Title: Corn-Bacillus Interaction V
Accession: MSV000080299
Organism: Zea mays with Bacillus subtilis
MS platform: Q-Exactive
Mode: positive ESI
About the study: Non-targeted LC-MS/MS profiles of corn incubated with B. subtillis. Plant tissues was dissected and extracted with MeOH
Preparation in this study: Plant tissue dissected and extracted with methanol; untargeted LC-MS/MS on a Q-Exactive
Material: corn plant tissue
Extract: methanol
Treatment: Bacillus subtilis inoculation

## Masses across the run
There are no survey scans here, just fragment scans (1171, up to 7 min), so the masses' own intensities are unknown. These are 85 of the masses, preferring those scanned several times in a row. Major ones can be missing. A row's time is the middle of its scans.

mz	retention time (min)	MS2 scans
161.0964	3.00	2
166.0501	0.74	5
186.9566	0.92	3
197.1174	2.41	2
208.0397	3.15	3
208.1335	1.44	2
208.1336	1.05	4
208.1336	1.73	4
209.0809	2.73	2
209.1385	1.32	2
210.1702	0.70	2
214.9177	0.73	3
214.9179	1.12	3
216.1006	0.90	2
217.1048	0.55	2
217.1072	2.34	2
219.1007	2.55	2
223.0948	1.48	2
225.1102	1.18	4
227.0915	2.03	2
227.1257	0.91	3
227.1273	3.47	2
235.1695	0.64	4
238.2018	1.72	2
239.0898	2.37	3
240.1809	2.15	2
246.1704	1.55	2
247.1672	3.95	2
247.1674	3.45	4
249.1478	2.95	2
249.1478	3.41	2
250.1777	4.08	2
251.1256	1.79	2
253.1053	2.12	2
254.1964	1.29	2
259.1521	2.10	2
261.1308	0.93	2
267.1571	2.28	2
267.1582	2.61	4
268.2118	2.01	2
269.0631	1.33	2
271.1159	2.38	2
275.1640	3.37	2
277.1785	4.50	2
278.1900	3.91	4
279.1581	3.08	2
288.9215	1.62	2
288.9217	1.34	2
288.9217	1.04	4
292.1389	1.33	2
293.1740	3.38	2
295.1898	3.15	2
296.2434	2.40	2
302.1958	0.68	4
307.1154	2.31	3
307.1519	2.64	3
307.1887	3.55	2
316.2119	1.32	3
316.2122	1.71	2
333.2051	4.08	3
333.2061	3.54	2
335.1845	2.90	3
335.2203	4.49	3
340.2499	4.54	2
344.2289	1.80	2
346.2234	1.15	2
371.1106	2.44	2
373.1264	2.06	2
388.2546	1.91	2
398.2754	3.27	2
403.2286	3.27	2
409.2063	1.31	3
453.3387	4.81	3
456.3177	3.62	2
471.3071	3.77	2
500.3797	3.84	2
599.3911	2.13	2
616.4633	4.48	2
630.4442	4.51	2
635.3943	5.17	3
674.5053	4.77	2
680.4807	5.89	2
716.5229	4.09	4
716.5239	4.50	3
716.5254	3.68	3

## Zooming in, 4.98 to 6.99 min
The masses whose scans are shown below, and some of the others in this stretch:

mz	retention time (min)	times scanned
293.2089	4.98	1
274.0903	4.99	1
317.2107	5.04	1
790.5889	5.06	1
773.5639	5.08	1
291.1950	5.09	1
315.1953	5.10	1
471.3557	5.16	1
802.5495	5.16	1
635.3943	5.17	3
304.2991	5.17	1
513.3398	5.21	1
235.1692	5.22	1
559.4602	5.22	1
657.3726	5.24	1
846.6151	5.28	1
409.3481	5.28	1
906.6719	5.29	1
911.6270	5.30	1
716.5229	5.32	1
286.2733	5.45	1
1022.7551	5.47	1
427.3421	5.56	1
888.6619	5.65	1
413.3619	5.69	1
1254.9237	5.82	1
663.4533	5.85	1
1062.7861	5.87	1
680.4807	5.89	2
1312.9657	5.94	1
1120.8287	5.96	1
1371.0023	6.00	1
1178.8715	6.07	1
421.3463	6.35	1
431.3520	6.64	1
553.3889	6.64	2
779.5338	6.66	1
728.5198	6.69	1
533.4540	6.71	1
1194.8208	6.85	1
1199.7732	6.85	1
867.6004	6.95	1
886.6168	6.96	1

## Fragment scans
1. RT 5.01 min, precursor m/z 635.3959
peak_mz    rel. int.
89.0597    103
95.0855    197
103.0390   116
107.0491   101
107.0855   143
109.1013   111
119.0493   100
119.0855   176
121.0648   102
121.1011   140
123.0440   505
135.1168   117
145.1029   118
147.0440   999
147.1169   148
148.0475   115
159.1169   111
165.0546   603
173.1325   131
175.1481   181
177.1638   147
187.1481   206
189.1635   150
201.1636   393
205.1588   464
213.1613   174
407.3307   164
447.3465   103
Ion C39H55O7+, likely [M+H]+ of C39H54O7; structure open.
Ranked candidates for C39H54O7 [M+H]+:
3-O-trans-p-coumaroyltormentic acid, CC1CCC2(C(=O)O)CCC3(C)C(=CCC4C5(C)CC(O)C(OC(=O)C=Cc6ccc(O)cc6)C(C)(C)C5CCC43C)C2C1(C)O (0.10)
other (0.90)
Peaks:
m/z 447.3465 C28H47O4+
m/z 407.3307 C29H43O+
m/z 205.1588 C14H21O+
m/z 201.1636 C15H21+
m/z 189.1635 C14H21+
m/z 187.1481 C14H19+
m/z 177.1638 C13H21+
m/z 175.1481 C13H19+
m/z 173.1325 C13H17+
m/z 165.0546 C9H9O3+
m/z 159.1169 C12H15+
m/z 147.1169 C11H15+
m/z 147.0440 C9H7O2+
m/z 135.1168 C10H15+
m/z 123.0440 C7H7O2+
m/z 121.1011 C9H13+
m/z 121.0648 C8H9O+
m/z 119.0855 C9H11+
m/z 119.0493 C8H7O+
m/z 109.1013 C8H13+
m/z 107.0855 C8H11+
m/z 107.0491 C7H7O+
m/z 103.0390 C4H7O3+
m/z 95.0855 C7H11+

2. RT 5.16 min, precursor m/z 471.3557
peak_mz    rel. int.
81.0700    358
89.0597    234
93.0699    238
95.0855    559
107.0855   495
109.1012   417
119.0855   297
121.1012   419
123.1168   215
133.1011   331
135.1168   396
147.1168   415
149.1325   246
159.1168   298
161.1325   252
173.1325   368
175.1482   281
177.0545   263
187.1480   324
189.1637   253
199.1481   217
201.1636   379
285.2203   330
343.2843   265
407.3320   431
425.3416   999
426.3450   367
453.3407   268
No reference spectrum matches. No formula scored well. Low-mass fragments fit 173.1325 C13H17+, 161.1325 C12H17+, 159.1168 C12H15+, 149.1325 C11H17+, 147.1168 C11H15+, 135.1168 C10H15+, 133.1011 C10H13+, 123.1168 C9H15+, 121.1012 C9H13+, 119.0855 C9H11+, 109.1012 C8H13+, 107.0855 C8H11+, 95.0855 C7H11+, 93.0699 C7H9+, 89.0597 C4H9O2+, 81.0700 C6H9+. Often a marker: 89.0597 (polyethylene glycol unit); isomers are possible.

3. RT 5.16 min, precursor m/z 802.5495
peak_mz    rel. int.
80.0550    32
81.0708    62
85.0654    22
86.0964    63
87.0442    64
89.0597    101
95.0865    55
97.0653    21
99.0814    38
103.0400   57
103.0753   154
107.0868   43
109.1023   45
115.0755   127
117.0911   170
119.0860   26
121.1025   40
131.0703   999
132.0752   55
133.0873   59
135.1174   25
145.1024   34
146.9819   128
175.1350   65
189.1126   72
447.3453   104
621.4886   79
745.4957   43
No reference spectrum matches. No formula scored well. Low-mass fragments fit 95.0865 C7H11+, 89.0597 C4H9O2+, 87.0442 C4H7O2+, 86.0964 C5H12N+, 81.0708 C6H9+.

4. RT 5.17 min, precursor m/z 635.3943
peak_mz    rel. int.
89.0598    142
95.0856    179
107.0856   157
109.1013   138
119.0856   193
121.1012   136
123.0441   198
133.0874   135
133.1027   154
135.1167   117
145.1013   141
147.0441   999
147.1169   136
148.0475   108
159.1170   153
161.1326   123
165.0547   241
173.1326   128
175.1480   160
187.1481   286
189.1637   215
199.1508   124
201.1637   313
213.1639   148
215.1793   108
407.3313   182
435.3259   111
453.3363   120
Ion C39H55O7+, likely [M+H]+ of C39H54O7; structure open.
Ranked candidates for C39H54O7 [M+H]+:
3-O-trans-p-coumaroyltormentic acid, CC1CCC2(C(=O)O)CCC3(C)C(=CCC4C5(C)CC(O)C(OC(=O)C=Cc6ccc(O)cc6)C(C)(C)C5CCC43C)C2C1(C)O (0.10)
other (0.90)
Peaks:
m/z 453.3363 C30H45O3+
m/z 435.3259 C30H43O2+
m/z 407.3313 C29H43O+
m/z 215.1793 C16H23+
m/z 213.1639 C16H21+
m/z 201.1637 C15H21+
m/z 189.1637 C14H21+
m/z 187.1481 C14H19+
m/z 175.1480 C13H19+
m/z 173.1326 C13H17+
m/z 165.0547 C9H9O3+
m/z 161.1326 C12H17+
m/z 159.1170 C12H15+
m/z 147.1169 C11H15+
m/z 147.0441 C9H7O2+
m/z 145.1013 C11H13+
m/z 135.1167 C10H15+
m/z 123.0441 C7H7O2+
m/z 121.1012 C9H13+
m/z 119.0856 C9H11+
m/z 109.1013 C8H13+
m/z 107.0856 C8H11+
m/z 95.0856 C7H11+

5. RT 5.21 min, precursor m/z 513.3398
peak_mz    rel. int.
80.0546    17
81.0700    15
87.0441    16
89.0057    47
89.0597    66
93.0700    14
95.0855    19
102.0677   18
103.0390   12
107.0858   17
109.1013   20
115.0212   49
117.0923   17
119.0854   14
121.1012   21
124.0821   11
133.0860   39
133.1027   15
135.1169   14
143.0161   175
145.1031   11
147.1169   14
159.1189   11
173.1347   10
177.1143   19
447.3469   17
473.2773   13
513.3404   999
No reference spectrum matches. No formula scored well. Low-mass fragments fit 147.1169 C11H15+, 135.1169 C10H15+, 121.1012 C9H13+, 119.0854 C9H11+, 109.1013 C8H13+, 107.0858 C8H11+, 103.0390 C4H7O3+, 95.0855 C7H11+, 93.0700 C7H9+, 89.0597 C4H9O2+, 87.0441 C4H7O2+, 81.0700 C6H9+. Often a marker: 89.0597 (polyethylene glycol unit); isomers are possible.

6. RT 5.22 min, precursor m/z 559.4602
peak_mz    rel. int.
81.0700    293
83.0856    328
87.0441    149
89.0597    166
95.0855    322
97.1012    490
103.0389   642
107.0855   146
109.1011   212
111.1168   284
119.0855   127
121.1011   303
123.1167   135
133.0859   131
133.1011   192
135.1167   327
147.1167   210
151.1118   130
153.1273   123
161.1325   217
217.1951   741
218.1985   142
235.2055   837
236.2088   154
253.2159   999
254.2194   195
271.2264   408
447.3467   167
Best ion formula, uncertain: C32H63O7+.
Ranked candidates for C32H62O7 [M+H]+:
O=C(O)CCCCCCCCC(O)CCCCCCOC(=O)CCCCCCCCC(O)CCCCCCO (0.07)
O=C(O)CCCCCCCCC(CCCCCCO)OC(=O)CCCCCCCCC(O)CCCCCCO (0.06)
other (0.87)
Peaks:
m/z 271.2264 C16H31O3+
m/z 253.2159 C16H29O2+
m/z 235.2055 C16H27O+
m/z 217.1951 C16H25+
m/z 161.1325 C12H17+
m/z 153.1273 C10H17O+
m/z 151.1118 C10H15O+
m/z 147.1167 C11H15+
m/z 135.1167 C10H15+
m/z 133.1011 C10H13+
m/z 123.1167 C9H15+
m/z 121.1011 C9H13+
m/z 119.0855 C9H11+
m/z 111.1168 C8H15+
m/z 109.1011 C8H13+
m/z 107.0855 C8H11+
m/z 103.0389 C4H7O3+
m/z 97.1012 C7H13+
m/z 95.0855 C7H11+
m/z 87.0441 C4H7O2+
m/z 83.0856 C6H11+
m/z 81.0700 C6H9+

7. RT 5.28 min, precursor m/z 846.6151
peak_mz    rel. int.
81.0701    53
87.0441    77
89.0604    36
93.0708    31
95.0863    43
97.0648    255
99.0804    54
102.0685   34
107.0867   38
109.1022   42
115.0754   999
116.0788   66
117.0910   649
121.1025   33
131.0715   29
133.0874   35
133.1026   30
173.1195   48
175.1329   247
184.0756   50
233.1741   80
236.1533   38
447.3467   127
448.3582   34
Best ion formula, uncertain: C42H88NO15+.
Ranked candidates for C42H84O15 [M+NH4]+:
CC(O)COC(C)COC(C)COC(C)COC(C)COC(C)COC(C)COC(C)COC(C)COC(C)COC(C)COC(C)COC(C)COCC1CO1 (in silico) (0.15)
other (0.85)
Peaks:
m/z 447.3467 C28H47O4+
m/z 233.1741 C12H25O4+
m/z 184.0756 C12H10NO+
m/z 175.1329 C9H19O3+
m/z 117.0910 C6H13O2+
m/z 115.0754 C6H11O2+
m/z 109.1022 C8H13+
m/z 99.0804 C6H11O+
m/z 97.0648 C6H9O+
m/z 95.0863 C7H11+
m/z 87.0441 C4H7O2+
m/z 81.0701 C6H9+

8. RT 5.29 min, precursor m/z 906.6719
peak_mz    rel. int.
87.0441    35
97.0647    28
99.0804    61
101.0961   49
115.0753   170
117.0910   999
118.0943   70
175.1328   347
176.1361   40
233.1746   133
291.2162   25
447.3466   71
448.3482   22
[M+NH4]+ of C45H92O16, probably CC(O)COC(C)COC(C)COC(C)COC(C)COC(C)COC(C)COC(C)COC(C)COC(C)COC(C)COC(C)COC(C)COC(C)COC(C)CO. Class: Organooxygen compounds.
Ranked candidates for C45H92O16 [M+NH4]+:
CC(O)COC(C)COC(C)COC(C)COC(C)COC(C)COC(C)COC(C)COC(C)COC(C)COC(C)COC(C)COC(C)COC(C)COC(C)CO (0.77)
other (0.23)
Peaks:
m/z 447.3466 C28H47O4+
m/z 233.1746 C12H25O4+
m/z 175.1328 C9H19O3+
m/z 117.0910 C6H13O2+
m/z 115.0753 C6H11O2+
m/z 101.0961 C6H13O+
m/z 99.0804 C6H11O+

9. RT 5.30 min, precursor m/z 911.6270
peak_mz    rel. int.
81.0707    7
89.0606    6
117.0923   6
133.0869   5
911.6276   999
Comes out with scan 8, and the two masses fit one molecule, C45H92O16, as [M+NH4]+ there and [M+Na]+ here. [M+Na]+ of C45H92O16, probably CC(O)COC(C)COC(C)COC(C)COC(C)COC(C)COC(C)COC(C)COC(C)COC(C)COC(C)COC(C)COC(C)COC(C)COC(C)CO. This ion alone may not settle the call.
Peaks:
m/z 911.6276 precursor
m/z 133.0869 C6H13O3+
m/z 89.0606 C4H9O2+ from *COC(C)CO
m/z 81.0707 C6H9+

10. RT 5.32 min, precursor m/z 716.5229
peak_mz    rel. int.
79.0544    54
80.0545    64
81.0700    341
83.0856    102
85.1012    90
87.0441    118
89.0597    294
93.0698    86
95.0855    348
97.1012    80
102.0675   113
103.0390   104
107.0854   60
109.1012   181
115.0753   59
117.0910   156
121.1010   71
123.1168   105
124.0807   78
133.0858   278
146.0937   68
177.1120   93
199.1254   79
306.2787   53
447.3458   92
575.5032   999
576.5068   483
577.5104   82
PE 34:2, C39H74NO8P, [M+H]+; phosphatidylethanolamine by its class-specific fragments. Sum composition; the individual chains are not resolved.
Peaks:
m/z 575.5032 C37H67O4+
m/z 447.3458 C28H47O4+
m/z 306.2787 C20H36NO+
m/z 123.1168 C9H15+
m/z 121.1010 C9H13+
m/z 117.0910 C6H13O2+
m/z 115.0753 C6H11O2+
m/z 109.1012 C8H13+
m/z 107.0854 C8H11+
m/z 103.0390 C4H7O3+
m/z 97.1012 C7H13+
m/z 95.0855 C7H11+
m/z 93.0698 C7H9+
m/z 87.0441 C4H7O2+
m/z 85.1012 C6H13+
m/z 83.0856 C6H11+
m/z 81.0700 C6H9+
m/z 79.0544 C6H7+

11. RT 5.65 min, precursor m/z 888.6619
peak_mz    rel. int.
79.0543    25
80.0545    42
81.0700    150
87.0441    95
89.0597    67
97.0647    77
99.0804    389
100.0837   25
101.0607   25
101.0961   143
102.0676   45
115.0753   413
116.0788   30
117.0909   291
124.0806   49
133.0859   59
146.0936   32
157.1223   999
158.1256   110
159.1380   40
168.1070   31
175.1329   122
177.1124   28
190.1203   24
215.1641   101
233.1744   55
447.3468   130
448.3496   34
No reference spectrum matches. No formula scored well. Low-mass fragments fit 89.0597 C4H9O2+, 87.0441 C4H7O2+, 81.0700 C6H9+.

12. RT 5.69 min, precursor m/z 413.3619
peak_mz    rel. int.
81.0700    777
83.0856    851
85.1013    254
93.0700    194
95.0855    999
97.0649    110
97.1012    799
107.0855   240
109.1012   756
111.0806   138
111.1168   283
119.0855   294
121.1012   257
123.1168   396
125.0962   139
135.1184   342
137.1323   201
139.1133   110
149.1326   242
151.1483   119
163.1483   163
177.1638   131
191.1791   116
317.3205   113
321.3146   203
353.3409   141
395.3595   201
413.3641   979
Likely the lipid MG 22:1 (C25H48O4, [M+H]+).
Peaks:
m/z 413.3641 precursor
m/z 353.3409 C23H45O2+
m/z 321.3146 C22H41O+
m/z 317.3205 C23H41+
m/z 191.1791 C14H23+
m/z 177.1638 C13H21+
m/z 163.1483 C12H19+
m/z 151.1483 C11H19+
m/z 149.1326 C11H17+
m/z 137.1323 C10H17+
m/z 125.0962 C8H13O+
m/z 123.1168 C9H15+
m/z 121.1012 C9H13+
m/z 119.0855 C9H11+
m/z 111.1168 C8H15+
m/z 111.0806 C7H11O+
m/z 109.1012 C8H13+
m/z 107.0855 C8H11+
m/z 97.1012 C7H13+
m/z 97.0649 C6H9O+
m/z 95.0855 C7H11+
m/z 93.0700 C7H9+
m/z 85.1013 C6H13+
m/z 83.0856 C6H11+
m/z 81.0700 C6H9+

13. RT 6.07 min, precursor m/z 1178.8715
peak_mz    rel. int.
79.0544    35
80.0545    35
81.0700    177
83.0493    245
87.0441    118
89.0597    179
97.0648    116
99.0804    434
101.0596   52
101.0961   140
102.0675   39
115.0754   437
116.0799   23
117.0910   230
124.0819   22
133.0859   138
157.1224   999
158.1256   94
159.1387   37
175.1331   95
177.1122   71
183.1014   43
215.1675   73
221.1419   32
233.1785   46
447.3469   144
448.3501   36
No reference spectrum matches. No formula scored well. Low-mass fragments fit 89.0597 C4H9O2+, 87.0441 C4H7O2+, 81.0700 C6H9+. Often a marker: 89.0597 (polyethylene glycol unit); isomers are possible.

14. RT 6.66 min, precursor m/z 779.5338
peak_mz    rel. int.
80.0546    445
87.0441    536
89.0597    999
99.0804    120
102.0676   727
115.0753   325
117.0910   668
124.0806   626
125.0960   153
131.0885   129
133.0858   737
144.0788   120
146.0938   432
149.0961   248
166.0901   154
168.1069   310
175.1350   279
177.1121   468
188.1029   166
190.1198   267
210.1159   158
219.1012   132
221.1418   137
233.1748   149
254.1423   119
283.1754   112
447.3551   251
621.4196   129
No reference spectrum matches. No formula scored well. Low-mass fragments fit 89.0597 C4H9O2+, 87.0441 C4H7O2+. Often a marker: 89.0597 (polyethylene glycol unit); isomers are possible.

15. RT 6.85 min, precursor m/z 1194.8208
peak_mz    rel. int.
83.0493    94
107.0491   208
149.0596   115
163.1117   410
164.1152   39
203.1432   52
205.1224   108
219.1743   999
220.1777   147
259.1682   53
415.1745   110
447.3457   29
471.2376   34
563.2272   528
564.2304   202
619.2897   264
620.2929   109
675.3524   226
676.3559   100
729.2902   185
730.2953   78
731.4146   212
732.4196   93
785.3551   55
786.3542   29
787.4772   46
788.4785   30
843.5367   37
[M+NH4]+ of C73H108O12, probably Antioxidant 1010, CC(C)(C)c1cc(CCC(=O)OCC(COC(=O)CCc2cc(C(C)(C)C)c(O)c(C(C)(C)C)c2)(COC(=O)CCc2cc(C(C)(C)C)c(O)c(C(C)(C)C)c2)COC(=O)CCc2cc(C(C)(C)C)c(O)c(C(C)(C)C)c2)cc(C(C)(C)C)c1O.
Ranked candidates for C73H108O12 [M+NH4]+:
Antioxidant 1010, CC(C)(C)c1cc(CCC(=O)OCC(COC(=O)CCc2cc(C(C)(C)C)c(O)c(C(C)(C)C)c2)(COC(=O)CCc2cc(C(C)(C)C)c(O)c(C(C)(C)C)c2)COC(=O)CCc2cc(C(C)(C)C)c(O)c(C(C)(C)C)c2)cc(C(C)(C)C)c1O (0.84)
other (0.16)
Peaks:
m/z 787.4772 C48H67O9+
m/z 785.3551 C45H53O12+
m/z 731.4146 C44H59O9+
m/z 729.2902 C41H45O12+
m/z 675.3524 C40H51O9+
m/z 415.1745 C23H27O7+
m/z 259.1682 C17H23O2+
m/z 219.1743 C15H23O+ from *Cc1cc(C(C)(C)C)c(O)c(C(C)(C)C)c1
m/z 205.1224 C13H17O2+
m/z 203.1432 C14H19O+
m/z 163.1117 C11H15O+
m/z 149.0596 C9H9O2+
m/z 107.0491 C7H7O+ hydroxybenzyl
m/z 83.0493 C5H7O+

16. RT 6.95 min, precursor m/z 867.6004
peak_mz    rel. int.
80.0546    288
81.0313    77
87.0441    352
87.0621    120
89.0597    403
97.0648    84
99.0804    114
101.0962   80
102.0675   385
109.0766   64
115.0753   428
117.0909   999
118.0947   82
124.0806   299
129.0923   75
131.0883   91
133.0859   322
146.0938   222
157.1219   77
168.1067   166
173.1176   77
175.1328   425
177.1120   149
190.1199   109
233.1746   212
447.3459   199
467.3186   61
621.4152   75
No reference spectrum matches. No formula scored well. Low-mass fragments fit 109.0766 C6H9N2+, 89.0597 C4H9O2+, 87.0441 C4H7O2+. Often a marker: 89.0597 (polyethylene glycol unit); isomers are possible.

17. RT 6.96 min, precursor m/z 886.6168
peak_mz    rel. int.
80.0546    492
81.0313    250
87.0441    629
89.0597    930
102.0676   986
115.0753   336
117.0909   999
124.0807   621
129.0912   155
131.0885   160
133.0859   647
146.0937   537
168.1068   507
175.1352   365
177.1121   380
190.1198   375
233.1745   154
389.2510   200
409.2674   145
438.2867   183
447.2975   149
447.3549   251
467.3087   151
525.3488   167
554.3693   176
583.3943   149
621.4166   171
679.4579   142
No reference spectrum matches. No formula scored well. Low-mass fragments fit 89.0597 C4H9O2+, 87.0441 C4H7O2+. Often a marker: 89.0597 (polyethylene glycol unit); isomers are possible.

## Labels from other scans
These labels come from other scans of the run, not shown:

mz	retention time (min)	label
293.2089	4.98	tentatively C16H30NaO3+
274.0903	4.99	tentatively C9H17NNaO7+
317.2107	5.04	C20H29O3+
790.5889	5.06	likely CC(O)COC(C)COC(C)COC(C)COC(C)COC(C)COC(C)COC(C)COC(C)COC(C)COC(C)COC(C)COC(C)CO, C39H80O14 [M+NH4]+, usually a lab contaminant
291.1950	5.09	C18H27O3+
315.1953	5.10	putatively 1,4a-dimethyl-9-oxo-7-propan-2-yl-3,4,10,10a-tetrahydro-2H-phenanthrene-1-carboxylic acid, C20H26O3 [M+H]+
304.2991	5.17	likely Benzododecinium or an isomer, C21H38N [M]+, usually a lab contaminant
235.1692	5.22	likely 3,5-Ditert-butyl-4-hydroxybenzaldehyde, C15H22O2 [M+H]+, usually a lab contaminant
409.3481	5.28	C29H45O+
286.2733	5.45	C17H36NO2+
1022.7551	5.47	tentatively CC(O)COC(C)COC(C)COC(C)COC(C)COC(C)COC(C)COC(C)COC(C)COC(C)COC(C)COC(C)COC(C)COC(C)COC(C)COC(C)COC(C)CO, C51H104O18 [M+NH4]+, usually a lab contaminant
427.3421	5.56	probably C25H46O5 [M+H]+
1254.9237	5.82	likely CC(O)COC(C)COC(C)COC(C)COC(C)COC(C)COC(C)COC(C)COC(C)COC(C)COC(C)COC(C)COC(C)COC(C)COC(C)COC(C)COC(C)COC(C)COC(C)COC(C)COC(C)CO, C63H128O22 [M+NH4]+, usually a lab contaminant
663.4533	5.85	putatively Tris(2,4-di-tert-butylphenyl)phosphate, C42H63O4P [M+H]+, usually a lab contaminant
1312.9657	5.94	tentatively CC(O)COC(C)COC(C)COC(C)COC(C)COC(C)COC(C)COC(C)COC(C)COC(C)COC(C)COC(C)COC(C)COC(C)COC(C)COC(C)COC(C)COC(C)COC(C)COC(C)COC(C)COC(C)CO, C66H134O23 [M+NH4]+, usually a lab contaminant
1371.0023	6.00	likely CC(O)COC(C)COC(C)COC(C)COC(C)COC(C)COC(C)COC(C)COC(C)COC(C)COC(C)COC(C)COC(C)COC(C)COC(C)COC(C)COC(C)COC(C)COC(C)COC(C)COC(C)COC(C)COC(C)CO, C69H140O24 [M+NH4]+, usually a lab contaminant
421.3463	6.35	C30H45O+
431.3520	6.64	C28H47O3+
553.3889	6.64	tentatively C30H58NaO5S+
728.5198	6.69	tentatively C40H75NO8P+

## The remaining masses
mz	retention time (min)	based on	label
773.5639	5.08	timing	probably [M+H]+ of the molecule that gives 790.5889 (C39H80O14), usually a lab contaminant
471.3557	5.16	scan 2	unlabelled
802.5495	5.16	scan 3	unlabelled
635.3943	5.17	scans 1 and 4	probably C39H54O7 [M+H]+
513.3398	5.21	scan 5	unlabelled
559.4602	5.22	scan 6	tentatively C32H63O7+
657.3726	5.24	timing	probably [M+Na]+ of the molecule that gives 635.3943 (C39H54O7)
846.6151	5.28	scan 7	tentatively C42H88NO15+
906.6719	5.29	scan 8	likely CC(O)COC(C)COC(C)COC(C)COC(C)COC(C)COC(C)COC(C)COC(C)COC(C)COC(C)COC(C)COC(C)COC(C)COC(C)CO, C45H92O16 [M+NH4]+, usually a lab contaminant
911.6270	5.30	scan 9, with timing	probably [M+Na]+ of the molecule that gives 906.6719 (C45H92O16), usually a lab contaminant
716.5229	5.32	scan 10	PE 34:2, C39H74NO8P [M+H]+
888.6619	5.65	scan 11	unlabelled
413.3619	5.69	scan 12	likely MG 22:1, C25H48O4 [M+H]+
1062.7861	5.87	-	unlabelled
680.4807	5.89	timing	probably [M+NH4]+ of the molecule that gives 663.4533 (putatively Tris(2,4-di-tert-butylphenyl)phosphate), usually a lab contaminant
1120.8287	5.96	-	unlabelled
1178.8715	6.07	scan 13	unlabelled
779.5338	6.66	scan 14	unlabelled
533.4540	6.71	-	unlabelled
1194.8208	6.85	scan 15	likely Antioxidant 1010, C73H108O12 [M+NH4]+, usually a lab contaminant
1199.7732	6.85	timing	probably [M+Na]+ of the molecule that gives 1194.8208 (likely Antioxidant 1010), usually a lab contaminant
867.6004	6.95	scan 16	unlabelled
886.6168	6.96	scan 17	unlabelled

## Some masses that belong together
- At 5.06 min, 2 masses probably come from one molecule, likely CC(O)COC(C)COC(C)COC(C)COC(C)COC(C)COC(C)COC(C)COC(C)COC(C)COC(C)COC(C)COC(C)CO (C39H80O14), usually a lab contaminant: 790.5889 [M+NH4]+ and 773.5639 [M+H]+.
- At 5.17 min, 2 masses probably come from one molecule, C39H54O7: 635.3943 [M+H]+ and 657.3726 [M+Na]+.
- At 5.29 min, 2 masses probably come from one molecule, likely CC(O)COC(C)COC(C)COC(C)COC(C)COC(C)COC(C)COC(C)COC(C)COC(C)COC(C)COC(C)COC(C)COC(C)COC(C)CO (C45H92O16), usually a lab contaminant: 906.6719 [M+NH4]+ and 911.6270 [M+Na]+.
- At 5.85 min, 2 masses probably come from one molecule, putatively Tris(2,4-di-tert-butylphenyl)phosphate (C42H63O4P), usually a lab contaminant: 663.4533 [M+H]+ and 680.4807 [M+NH4]+.
- At 6.85 min, 2 masses probably come from one molecule, likely Antioxidant 1010 (C73H108O12), usually a lab contaminant: 1194.8208 [M+NH4]+ and 1199.7732 [M+Na]+.